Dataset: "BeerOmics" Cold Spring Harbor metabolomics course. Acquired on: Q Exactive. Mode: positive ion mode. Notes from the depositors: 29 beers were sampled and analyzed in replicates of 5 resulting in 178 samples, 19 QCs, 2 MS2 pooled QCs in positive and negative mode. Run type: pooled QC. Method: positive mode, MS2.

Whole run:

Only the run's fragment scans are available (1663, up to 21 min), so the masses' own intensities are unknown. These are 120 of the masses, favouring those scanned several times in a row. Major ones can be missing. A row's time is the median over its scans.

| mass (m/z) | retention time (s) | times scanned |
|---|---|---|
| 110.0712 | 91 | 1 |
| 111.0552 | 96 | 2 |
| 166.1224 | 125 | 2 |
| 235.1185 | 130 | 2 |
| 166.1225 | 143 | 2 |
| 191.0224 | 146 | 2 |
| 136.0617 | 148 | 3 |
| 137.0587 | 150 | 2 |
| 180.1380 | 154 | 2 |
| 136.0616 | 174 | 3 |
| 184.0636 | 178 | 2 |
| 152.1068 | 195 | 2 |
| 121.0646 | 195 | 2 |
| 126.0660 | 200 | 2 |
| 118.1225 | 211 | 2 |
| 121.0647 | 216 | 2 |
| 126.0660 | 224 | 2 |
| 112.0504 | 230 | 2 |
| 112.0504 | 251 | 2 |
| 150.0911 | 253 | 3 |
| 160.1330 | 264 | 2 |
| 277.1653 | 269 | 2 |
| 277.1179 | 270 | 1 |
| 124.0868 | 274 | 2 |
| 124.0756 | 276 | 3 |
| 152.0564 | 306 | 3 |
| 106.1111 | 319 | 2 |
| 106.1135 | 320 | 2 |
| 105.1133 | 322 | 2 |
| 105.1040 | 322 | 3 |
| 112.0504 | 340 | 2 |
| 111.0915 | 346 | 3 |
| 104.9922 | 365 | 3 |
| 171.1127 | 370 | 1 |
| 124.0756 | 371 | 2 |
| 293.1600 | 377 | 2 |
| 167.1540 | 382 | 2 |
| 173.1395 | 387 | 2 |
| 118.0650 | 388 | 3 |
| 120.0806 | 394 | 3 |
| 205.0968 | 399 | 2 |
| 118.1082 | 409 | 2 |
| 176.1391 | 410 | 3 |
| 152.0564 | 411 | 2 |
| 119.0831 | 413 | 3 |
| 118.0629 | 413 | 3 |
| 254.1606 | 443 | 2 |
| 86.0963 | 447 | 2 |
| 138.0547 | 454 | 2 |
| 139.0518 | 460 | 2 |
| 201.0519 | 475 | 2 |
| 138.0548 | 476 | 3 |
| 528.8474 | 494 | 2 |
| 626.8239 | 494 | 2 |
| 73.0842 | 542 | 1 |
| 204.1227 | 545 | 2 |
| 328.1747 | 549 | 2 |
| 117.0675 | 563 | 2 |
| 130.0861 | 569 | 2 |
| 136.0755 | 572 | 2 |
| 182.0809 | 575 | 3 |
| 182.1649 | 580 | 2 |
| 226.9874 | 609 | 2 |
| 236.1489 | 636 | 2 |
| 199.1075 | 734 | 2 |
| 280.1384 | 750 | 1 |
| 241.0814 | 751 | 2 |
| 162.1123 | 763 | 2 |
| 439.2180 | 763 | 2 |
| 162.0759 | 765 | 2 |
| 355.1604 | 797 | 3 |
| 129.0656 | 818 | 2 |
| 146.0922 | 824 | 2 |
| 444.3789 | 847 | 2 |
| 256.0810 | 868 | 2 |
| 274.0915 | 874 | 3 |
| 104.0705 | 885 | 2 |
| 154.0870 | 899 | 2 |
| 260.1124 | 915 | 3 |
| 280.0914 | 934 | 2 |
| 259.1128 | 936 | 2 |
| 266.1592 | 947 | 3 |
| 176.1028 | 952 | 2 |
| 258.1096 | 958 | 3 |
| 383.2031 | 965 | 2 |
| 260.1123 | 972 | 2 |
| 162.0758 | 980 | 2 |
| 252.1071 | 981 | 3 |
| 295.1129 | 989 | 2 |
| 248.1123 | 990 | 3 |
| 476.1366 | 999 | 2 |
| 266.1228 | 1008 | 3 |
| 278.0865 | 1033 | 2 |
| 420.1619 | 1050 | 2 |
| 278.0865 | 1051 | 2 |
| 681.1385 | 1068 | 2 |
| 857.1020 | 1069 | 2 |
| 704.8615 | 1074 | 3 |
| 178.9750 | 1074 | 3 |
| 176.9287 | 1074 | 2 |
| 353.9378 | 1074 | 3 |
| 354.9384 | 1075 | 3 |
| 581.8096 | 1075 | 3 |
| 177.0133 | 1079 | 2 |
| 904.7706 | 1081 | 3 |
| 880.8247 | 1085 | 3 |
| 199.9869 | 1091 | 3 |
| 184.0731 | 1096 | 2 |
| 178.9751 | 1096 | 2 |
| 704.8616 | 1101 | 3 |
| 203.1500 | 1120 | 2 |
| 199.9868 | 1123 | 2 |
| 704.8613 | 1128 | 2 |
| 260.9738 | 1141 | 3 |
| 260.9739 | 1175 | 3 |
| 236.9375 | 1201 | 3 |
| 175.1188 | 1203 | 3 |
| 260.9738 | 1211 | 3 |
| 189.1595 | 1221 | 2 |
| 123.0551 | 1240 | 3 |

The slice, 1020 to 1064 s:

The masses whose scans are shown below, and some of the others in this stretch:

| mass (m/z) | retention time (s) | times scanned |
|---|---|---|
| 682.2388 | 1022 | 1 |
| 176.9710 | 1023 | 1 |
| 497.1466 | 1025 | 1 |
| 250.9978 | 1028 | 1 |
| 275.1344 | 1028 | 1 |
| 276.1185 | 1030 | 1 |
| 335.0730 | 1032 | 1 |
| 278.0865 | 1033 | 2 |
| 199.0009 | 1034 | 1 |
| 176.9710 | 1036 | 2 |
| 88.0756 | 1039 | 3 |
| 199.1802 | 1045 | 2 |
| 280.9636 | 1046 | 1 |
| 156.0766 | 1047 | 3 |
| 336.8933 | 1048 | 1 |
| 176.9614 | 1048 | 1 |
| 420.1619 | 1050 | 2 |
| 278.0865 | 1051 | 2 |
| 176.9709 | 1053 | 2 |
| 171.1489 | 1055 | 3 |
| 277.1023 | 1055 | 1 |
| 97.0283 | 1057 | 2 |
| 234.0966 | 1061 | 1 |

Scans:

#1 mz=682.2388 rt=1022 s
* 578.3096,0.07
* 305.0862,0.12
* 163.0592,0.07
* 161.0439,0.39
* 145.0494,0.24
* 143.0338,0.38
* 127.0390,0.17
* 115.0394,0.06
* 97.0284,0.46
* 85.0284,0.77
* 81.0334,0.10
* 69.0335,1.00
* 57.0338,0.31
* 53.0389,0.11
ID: Likely formula C24H40O21 ([M+NH4]+, ion C24H44NO21+). Confidence 0.94. Likely class: Organooxygen compounds.
Peak assignments:
m/z 53.0389 C4H5+
m/z 57.0338 C3H5O+
m/z 69.0335 C4H5O+
m/z 81.0334 C5H5O+
m/z 85.0284 C4H5O2+
m/z 97.0284 C5H5O2+
m/z 115.0394 C5H7O3+
m/z 127.0390 C6H7O3+
m/z 143.0338 C6H7O4+
m/z 145.0494 C6H9O4+
m/z 161.0439 C6H9O5+
m/z 163.0592 C6H11O5+
m/z 305.0862 C12H17O9+

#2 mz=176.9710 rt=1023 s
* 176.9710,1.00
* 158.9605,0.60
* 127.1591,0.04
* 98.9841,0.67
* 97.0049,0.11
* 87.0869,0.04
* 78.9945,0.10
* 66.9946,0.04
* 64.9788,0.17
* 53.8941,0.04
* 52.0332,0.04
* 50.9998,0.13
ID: The ion is CH7O6P2+. Confidence 0.99. Likely class: Organic phosphonic acids and derivatives.
Peak assignments:
m/z 97.0049 CH6O3P+
m/z 158.9605 CH5O5P2+
m/z 176.9710 precursor

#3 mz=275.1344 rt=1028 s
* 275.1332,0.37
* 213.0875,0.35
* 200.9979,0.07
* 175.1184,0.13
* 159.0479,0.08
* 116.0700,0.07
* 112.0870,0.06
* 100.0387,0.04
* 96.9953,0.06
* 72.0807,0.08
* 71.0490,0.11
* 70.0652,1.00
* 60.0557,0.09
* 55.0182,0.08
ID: Small ions: 116.0700 C5H10NO2+, 112.0870 C5H10N3+, 72.0807 C4H10N+, 71.0490 C4H7O+, 70.0652 C4H8N+, 55.0182 C3H3O+. Commonly read as 70.0652 (proline immonium), though other structures fit. No formula scored well. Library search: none.

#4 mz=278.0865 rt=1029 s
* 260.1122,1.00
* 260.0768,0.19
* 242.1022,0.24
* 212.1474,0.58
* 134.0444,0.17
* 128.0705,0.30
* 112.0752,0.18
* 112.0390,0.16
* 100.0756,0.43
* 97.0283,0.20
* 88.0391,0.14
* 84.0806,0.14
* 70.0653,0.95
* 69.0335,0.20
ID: Tentative composition C10H16NO8+. Confidence 0.89.
Peak assignments:
m/z 69.0335 C4H5O+
m/z 70.0653 C4H8N+
m/z 84.0806 C5H10N+
m/z 88.0391 C3H6NO2+
m/z 97.0283 C5H5O2+
m/z 100.0756 C5H10NO+
m/z 112.0390 C5H6NO2+
m/z 112.0752 C6H10NO+
m/z 128.0705 C6H10NO2+
m/z 134.0444 C4H8NO4+
m/z 260.0768 C10H14NO7+

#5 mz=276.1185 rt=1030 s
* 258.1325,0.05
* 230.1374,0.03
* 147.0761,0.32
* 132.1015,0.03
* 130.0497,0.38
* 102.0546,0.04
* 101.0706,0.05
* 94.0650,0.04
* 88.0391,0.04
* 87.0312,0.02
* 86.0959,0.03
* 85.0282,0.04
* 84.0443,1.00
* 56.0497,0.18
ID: [M+H]+ of C10H17N3O6, probably gamma-Glutamylglutamine, NC(=O)CCC(NC(=O)CCC(N)C(=O)O)C(=O)O. Confidence 0.70. Likely class: Carboxylic acids and derivatives.
Chance of each structure for C10H17N3O6 [M+H]+:
gamma-Glutamylglutamine, NC(=O)CCC(NC(=O)CCC(N)C(=O)O)C(=O)O (70%)
Gln-Glu, NC(=O)CCC(N)C(=O)NC(CCC(=O)O)C(=O)O (4%)
not listed (26%)
Peak assignments:
m/z 56.0497 C3H6N+
m/z 84.0443 C4H6NO+
m/z 88.0391 C3H6NO2+
m/z 101.0706 C4H9N2O+
m/z 130.0497 C5H8NO3+
m/z 147.0761 C5H11N2O3+

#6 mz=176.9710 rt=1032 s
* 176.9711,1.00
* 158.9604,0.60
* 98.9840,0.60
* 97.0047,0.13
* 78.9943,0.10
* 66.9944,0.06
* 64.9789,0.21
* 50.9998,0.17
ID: The ion is CH7O6P2+. Confidence 0.99. Likely class: Organic phosphonic acids and derivatives.
Peak assignments:
m/z 97.0047 CH6O3P+
m/z 158.9604 CH5O5P2+
m/z 176.9711 precursor

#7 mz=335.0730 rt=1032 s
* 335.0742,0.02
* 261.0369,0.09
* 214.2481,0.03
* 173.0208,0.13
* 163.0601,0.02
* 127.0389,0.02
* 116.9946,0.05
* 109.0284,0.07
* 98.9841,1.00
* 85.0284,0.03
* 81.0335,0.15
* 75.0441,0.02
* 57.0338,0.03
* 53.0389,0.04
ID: Likely formula C9H19O11P ([M+H]+, ion C9H20O11P+). Confidence 1.00. Likely class: Glycerophospholipids.
Chance of each structure for C9H19O11P [M+H]+:
Glycerylphosphoinositol, O=P(O)(OCC(O)CO)OC1C(O)C(O)C(O)C(O)C1O (39%)
O=P(O)(OCC(O)CO)OC1OC(CO)C(O)C(O)C1O (4%)
O=P(O)(OC(CO)CO)OC1C(O)C(O)C(O)C(O)C1O (in silico) (3%)
not listed (54%)
Peak assignments:
m/z 53.0389 C4H5+
m/z 81.0335 C5H5O+
m/z 98.9841 H4O4P+
m/z 109.0284 C6H5O2+
m/z 173.0208 C3H10O6P+
m/z 261.0369 C6H14O9P+
m/z 335.0742 precursor

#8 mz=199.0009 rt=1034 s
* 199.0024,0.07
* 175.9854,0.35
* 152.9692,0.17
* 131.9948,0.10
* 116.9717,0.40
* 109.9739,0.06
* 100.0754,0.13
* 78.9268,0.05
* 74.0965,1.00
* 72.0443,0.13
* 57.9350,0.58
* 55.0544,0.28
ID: Reads as nickel adduct ion (NiC6H9N2O2+). Confidence 0.73.

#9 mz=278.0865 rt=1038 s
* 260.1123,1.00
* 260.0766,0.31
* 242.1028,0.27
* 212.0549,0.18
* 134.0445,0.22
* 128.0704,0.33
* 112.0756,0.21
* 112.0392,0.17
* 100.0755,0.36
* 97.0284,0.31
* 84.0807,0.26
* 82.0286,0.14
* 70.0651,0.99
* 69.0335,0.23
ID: Tentative composition C10H16NO8+. Confidence 0.89.
Peak assignments:
m/z 69.0335 C4H5O+
m/z 70.0651 C4H8N+
m/z 82.0286 C4H4NO+
m/z 84.0807 C5H10N+
m/z 97.0284 C5H5O2+
m/z 100.0755 C5H10NO+
m/z 112.0392 C5H6NO2+
m/z 112.0756 C6H10NO+
m/z 128.0704 C6H10NO2+
m/z 134.0445 C4H8NO4+
m/z 212.0549 C9H10NO5+
m/z 260.0766 C10H14NO7+

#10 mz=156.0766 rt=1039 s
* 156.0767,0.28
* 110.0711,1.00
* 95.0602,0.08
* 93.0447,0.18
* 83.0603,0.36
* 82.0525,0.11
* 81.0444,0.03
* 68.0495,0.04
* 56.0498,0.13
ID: Putatively histidine (C6H9N3O2, [M+H]+): NC(Cc1cnc[nH]1)C(=O)O. (Organic acids and derivatives / Carboxylic acids and derivatives).
Peak assignments:
m/z 56.0498 C3H6N+
m/z 68.0495 C4H6N+
m/z 81.0444 C4H5N2+ from *Cc1cnc[nH]1
m/z 83.0603 C4H7N2+ from *Cc1cnc[nH]1
m/z 93.0447 C5H5N2+
m/z 95.0602 C5H7N2+
m/z 110.0711 C5H8N3+ histidine immonium
m/z 156.0767 precursor

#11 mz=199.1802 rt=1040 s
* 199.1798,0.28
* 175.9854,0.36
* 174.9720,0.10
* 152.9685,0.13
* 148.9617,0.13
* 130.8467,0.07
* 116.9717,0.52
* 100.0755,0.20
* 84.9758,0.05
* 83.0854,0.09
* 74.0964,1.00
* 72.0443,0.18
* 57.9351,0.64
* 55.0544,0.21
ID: Tentative composition C11H23N2O+. The call may need more than this one scan.

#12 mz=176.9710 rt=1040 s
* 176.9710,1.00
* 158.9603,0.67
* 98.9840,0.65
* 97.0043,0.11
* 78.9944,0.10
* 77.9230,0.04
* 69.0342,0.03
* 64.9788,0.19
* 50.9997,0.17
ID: [M+H]+ of CH6O6P2, probably Medronic acid, O=P(O)(O)CP(=O)(O)O. Confidence 0.80. Likely class: Organic phosphonic acids and derivatives.
Chance of each structure for CH6O6P2 [M+H]+:
Medronic acid, O=P(O)(O)CP(=O)(O)O (80%)
not listed (20%)
Peak assignments:
m/z 97.0043 CH6O3P+
m/z 158.9603 CH5O5P2+
m/z 176.9710 precursor

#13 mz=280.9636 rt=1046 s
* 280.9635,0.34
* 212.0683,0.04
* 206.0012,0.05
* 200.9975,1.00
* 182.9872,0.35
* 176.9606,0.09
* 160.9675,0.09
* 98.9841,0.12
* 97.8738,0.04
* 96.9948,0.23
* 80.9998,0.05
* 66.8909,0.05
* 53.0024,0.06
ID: Neutral losses: HPO3 to 200.9975, H3PO4 to 182.9872. No formula scored well. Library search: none.

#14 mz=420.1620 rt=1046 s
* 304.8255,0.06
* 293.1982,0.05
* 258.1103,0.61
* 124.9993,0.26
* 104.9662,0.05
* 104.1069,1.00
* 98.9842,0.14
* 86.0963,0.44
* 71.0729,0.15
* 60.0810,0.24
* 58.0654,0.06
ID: Neutral losses: C6H10O5 to 258.1103. Formula candidates: C19H27NNaO8+ 0.56. If right, neutral C19H27NO8, [M+Na]+. Under C19H27NNaO8+: fragments: 258.1103 C13H17NNaO3+, 104.1069 C5H14NO+, 86.0963 C5H12N+, 60.0810 C3H10N+, 58.0654 C3H8N+. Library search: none.

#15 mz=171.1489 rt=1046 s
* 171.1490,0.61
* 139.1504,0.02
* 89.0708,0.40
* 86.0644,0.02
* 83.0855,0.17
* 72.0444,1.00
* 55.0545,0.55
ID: [M+H]+ of C9H18N2O, probably 3-Cyclohexyl-1,1-dimethylurea, CN(C)C(=O)NC1CCCCC1. Confidence 0.71.
Chance of each structure for C9H18N2O [M+H]+:
3-Cyclohexyl-1,1-dimethylurea, CN(C)C(=O)NC1CCCCC1 (71%)
not listed (29%)
Peak assignments:
m/z 55.0545 C4H7+
m/z 72.0444 C3H6NO+
m/z 83.0855 C6H11+ from *C1CCCCC1
m/z 89.0708 C3H9N2O+
m/z 171.1490 precursor

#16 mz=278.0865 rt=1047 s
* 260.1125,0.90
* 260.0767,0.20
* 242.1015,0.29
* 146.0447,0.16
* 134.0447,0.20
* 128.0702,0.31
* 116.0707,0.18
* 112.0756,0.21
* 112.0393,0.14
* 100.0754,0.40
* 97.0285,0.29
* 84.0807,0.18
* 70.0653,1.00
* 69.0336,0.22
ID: Tentative composition C10H16NO8+. Confidence 0.89.
Peak assignments:
m/z 69.0336 C4H5O+
m/z 70.0653 C4H8N+
m/z 84.0807 C5H10N+
m/z 97.0285 C5H5O2+
m/z 100.0754 C5H10NO+
m/z 112.0393 C5H6NO2+
m/z 112.0756 C6H10NO+
m/z 116.0707 C5H10NO2+
m/z 128.0702 C6H10NO2+
m/z 134.0447 C4H8NO4+
m/z 146.0447 C5H8NO4+
m/z 260.0767 C10H14NO7+

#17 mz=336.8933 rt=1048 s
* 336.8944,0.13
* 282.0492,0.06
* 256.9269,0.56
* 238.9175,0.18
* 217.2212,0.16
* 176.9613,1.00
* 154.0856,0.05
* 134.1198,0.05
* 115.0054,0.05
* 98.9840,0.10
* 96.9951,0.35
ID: Reads as inorganic or metal-containing ion. Confidence 0.80.

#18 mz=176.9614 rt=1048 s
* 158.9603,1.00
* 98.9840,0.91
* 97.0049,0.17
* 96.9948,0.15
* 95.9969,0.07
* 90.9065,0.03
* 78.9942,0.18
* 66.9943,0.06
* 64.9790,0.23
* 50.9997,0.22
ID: Neutral losses: SO3 to 97.0049, HPO3 to 96.9948. No formula scored well. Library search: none.

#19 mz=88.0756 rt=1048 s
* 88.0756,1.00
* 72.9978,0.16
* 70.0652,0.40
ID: Likely formula C4H9NO ([M+H]+, ion C4H10NO+). This scan alone may not settle the call. Confidence 0.91.
Chance of each structure for C4H9NO [M+H]+:
2-(1-Aziridinyl)ethanol, OCCN1CC1 (24%)
3-aminobut-3-en-2-ol, C=C(N)C(C)O (5%)
(1-methylaziridin-2-yl)methanol, CN1CC1CO (4%)
not listed (67%)
Peak assignments:
m/z 70.0652 C4H8N+
m/z 88.0756 precursor

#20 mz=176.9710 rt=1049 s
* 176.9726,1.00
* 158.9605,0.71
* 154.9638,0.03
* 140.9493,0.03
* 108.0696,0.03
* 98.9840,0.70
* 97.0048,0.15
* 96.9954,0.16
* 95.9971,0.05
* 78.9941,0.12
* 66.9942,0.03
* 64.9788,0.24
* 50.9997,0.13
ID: Neutral losses: H2O to 158.9605, HPO3 to 97.0048, H3PO4 to 78.9941. Formula candidates: C3H7KO4P+ 0.56. If right, neutral C3H7O4P, [M+K]+. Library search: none.

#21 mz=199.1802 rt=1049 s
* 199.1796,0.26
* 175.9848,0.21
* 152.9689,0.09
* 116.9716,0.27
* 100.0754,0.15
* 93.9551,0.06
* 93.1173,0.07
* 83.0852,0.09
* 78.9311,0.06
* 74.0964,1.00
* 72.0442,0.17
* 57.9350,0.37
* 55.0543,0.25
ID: Tentative composition C11H23N2O+. The call may need more than this one scan. Confidence 0.84.
Chance of each structure for C11H22N2O [M+H]+:
3-cyclohexyl-1,1-diethylurea, CCN(CC)C(=O)NC1CCCCC1 (14%)
not listed (86%)
Peak assignments:
m/z 55.0543 C4H7+
m/z 72.0442 C3H6NO+
m/z 74.0964 C4H12N+
m/z 83.0852 C6H11+
m/z 100.0754 C5H10NO+
m/z 199.1796 precursor

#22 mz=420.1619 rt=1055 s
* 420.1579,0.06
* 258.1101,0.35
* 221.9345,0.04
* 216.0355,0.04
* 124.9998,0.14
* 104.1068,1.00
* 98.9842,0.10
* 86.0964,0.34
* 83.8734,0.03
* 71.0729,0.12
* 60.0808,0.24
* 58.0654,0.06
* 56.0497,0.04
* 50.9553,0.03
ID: Neutral losses: C6H10O5 to 258.1101. Small ions: 104.1068 C5H14NO+, 86.0964 C5H12N+, 60.0808 C3H10N+, 58.0654 C3H8N+. Commonly read as 104.1068 (choline), 86.0964 (leucine or isoleucine immonium), though other structures fit. Formula candidates: C19H27NNaO8+ 0.38; C14H31NO11P+ 0.10. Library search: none.

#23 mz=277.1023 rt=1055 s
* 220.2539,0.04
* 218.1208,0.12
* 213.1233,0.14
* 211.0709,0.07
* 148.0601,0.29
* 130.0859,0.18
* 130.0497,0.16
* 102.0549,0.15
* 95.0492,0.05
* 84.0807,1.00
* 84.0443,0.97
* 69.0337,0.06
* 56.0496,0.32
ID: Likely formula C10H16N2O7 ([M+H]+, ion C10H17N2O7+). Confidence 0.96. Likely class: Carboxylic acids and derivatives.
Chance of each structure for C10H16N2O7 [M+H]+:
Glu-glu, NC(CCC(=O)O)C(=O)NC(CCC(=O)O)C(=O)O (24%)
.gamma.-Glutamyl-L-glutamic Acid, NC(CCC(=O)NC(CCC(=O)O)C(=O)O)C(=O)O (11%)
not listed (65%)
Peak assignments:
m/z 56.0496 C3H6N+
m/z 69.0337 C4H5O+
m/z 84.0443 C4H6NO+
m/z 84.0807 C5H10N+
m/z 95.0492 C6H7O+
m/z 102.0549 C4H8NO2+
m/z 130.0497 C5H8NO3+
m/z 130.0859 C6H12NO2+
m/z 148.0601 C5H10NO4+
m/z 211.0709 C9H11N2O4+

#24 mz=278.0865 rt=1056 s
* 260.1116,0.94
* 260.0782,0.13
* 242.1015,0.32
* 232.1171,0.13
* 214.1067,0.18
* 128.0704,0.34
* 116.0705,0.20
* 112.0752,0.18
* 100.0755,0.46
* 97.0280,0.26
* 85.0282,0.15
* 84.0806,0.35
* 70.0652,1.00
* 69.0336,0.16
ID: Tentative composition C10H16NO8+. Confidence 0.89.
Peak assignments:
m/z 69.0336 C4H5O+
m/z 70.0652 C4H8N+
m/z 84.0806 C5H10N+
m/z 85.0282 C4H5O2+
m/z 97.0280 C5H5O2+
m/z 100.0755 C5H10NO+
m/z 112.0752 C6H10NO+
m/z 116.0705 C5H10NO2+
m/z 128.0704 C6H10NO2+

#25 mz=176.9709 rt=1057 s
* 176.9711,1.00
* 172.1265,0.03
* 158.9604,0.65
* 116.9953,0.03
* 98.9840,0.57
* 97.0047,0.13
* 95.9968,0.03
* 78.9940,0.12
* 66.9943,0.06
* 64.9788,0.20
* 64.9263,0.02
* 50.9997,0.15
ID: [M+H]+ of CH6O6P2, probably Medronic acid, O=P(O)(O)CP(=O)(O)O. Confidence 0.80. Likely class: Organic phosphonic acids and derivatives.
Chance of each structure for CH6O6P2 [M+H]+:
Medronic acid, O=P(O)(O)CP(=O)(O)O (80%)
not listed (20%)
Peak assignments:
m/z 97.0047 CH6O3P+
m/z 158.9604 CH5O5P2+
m/z 176.9711 precursor

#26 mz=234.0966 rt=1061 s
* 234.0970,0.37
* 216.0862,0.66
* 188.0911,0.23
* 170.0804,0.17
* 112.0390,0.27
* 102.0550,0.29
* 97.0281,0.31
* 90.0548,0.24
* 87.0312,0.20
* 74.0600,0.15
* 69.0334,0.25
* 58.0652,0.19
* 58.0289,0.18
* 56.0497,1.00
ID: The ion is C9H16NO6+. Confidence 1.00. Likely class: Carboxylic acids and derivatives.
Peak assignments:
m/z 56.0497 C3H6N+
m/z 58.0289 C2H4NO+
m/z 58.0652 C3H8N+
m/z 69.0334 C4H5O+
m/z 74.0600 C3H8NO+
m/z 90.0548 C3H8NO2+
m/z 97.0281 C5H5O2+
m/z 102.0550 C4H8NO2+
m/z 112.0390 C5H6NO2+
m/z 170.0804 C8H12NO3+
m/z 188.0911 C8H14NO4+
m/z 216.0862 C9H14NO5+
m/z 234.0970 precursor

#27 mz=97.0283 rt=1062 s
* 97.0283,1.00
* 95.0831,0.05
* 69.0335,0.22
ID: Likely formula C5H4O2 ([M+H]+, ion C5H5O2+). This scan alone may not settle the call. Confidence 0.86.
Chance of each structure for C5H4O2 [M+H]+:
Furfural, O=Cc1ccco1 (35%)
2-methyl-3-oxocyclopropene-1-carbaldehyde, Cc1c(C=O)c1=O (4%)
not listed (61%)
Peak assignments:
m/z 69.0335 C4H5O+
m/z 97.0283 precursor

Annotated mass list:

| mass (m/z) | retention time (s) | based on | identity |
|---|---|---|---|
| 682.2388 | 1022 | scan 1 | probably C24H40O21 [M+NH4]+ |
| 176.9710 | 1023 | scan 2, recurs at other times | CH7O6P2+ (perhaps background, or a peak's tail) |
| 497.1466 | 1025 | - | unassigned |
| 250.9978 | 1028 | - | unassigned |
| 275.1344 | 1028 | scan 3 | unassigned |
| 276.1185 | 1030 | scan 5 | likely gamma-Glutamylglutamine, C10H17N3O6 [M+H]+ |
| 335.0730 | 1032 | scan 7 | probably C9H19O11P [M+H]+ |
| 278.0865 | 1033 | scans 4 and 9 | tentatively C10H16NO8+ |
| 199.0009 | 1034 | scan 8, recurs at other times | probably a nickel adduct ion (perhaps background, or a peak's tail) |
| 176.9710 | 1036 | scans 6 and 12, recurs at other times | likely Medronic acid, CH6O6P2 [M+H]+ (perhaps background, or a peak's tail) |
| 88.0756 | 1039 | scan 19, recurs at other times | probably C4H9NO [M+H]+ (perhaps background, or a peak's tail) |
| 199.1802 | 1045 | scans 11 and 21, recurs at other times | tentatively C11H23N2O+ (perhaps background, or a peak's tail) |
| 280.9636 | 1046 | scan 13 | unassigned |
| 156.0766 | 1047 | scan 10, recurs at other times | putatively histidine, C6H9N3O2 [M+H]+ (perhaps background, or a peak's tail) |
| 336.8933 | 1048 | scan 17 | probably an inorganic or metal-containing ion |
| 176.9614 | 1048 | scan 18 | unassigned |
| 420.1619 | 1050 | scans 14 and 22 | unassigned |
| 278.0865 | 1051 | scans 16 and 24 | tentatively C10H16NO8+ |
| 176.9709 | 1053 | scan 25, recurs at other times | likely Medronic acid, CH6O6P2 [M+H]+ (perhaps background, or a peak's tail) |
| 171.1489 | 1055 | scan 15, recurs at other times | likely 3-Cyclohexyl-1,1-dimethylurea, C9H18N2O [M+H]+ (perhaps background, or a peak's tail) |
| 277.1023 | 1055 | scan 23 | probably C10H16N2O7 [M+H]+ |
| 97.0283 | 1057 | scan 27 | probably C5H4O2 [M+H]+ |
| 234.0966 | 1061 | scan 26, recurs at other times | C9H16NO6+ (perhaps background, or a peak's tail) |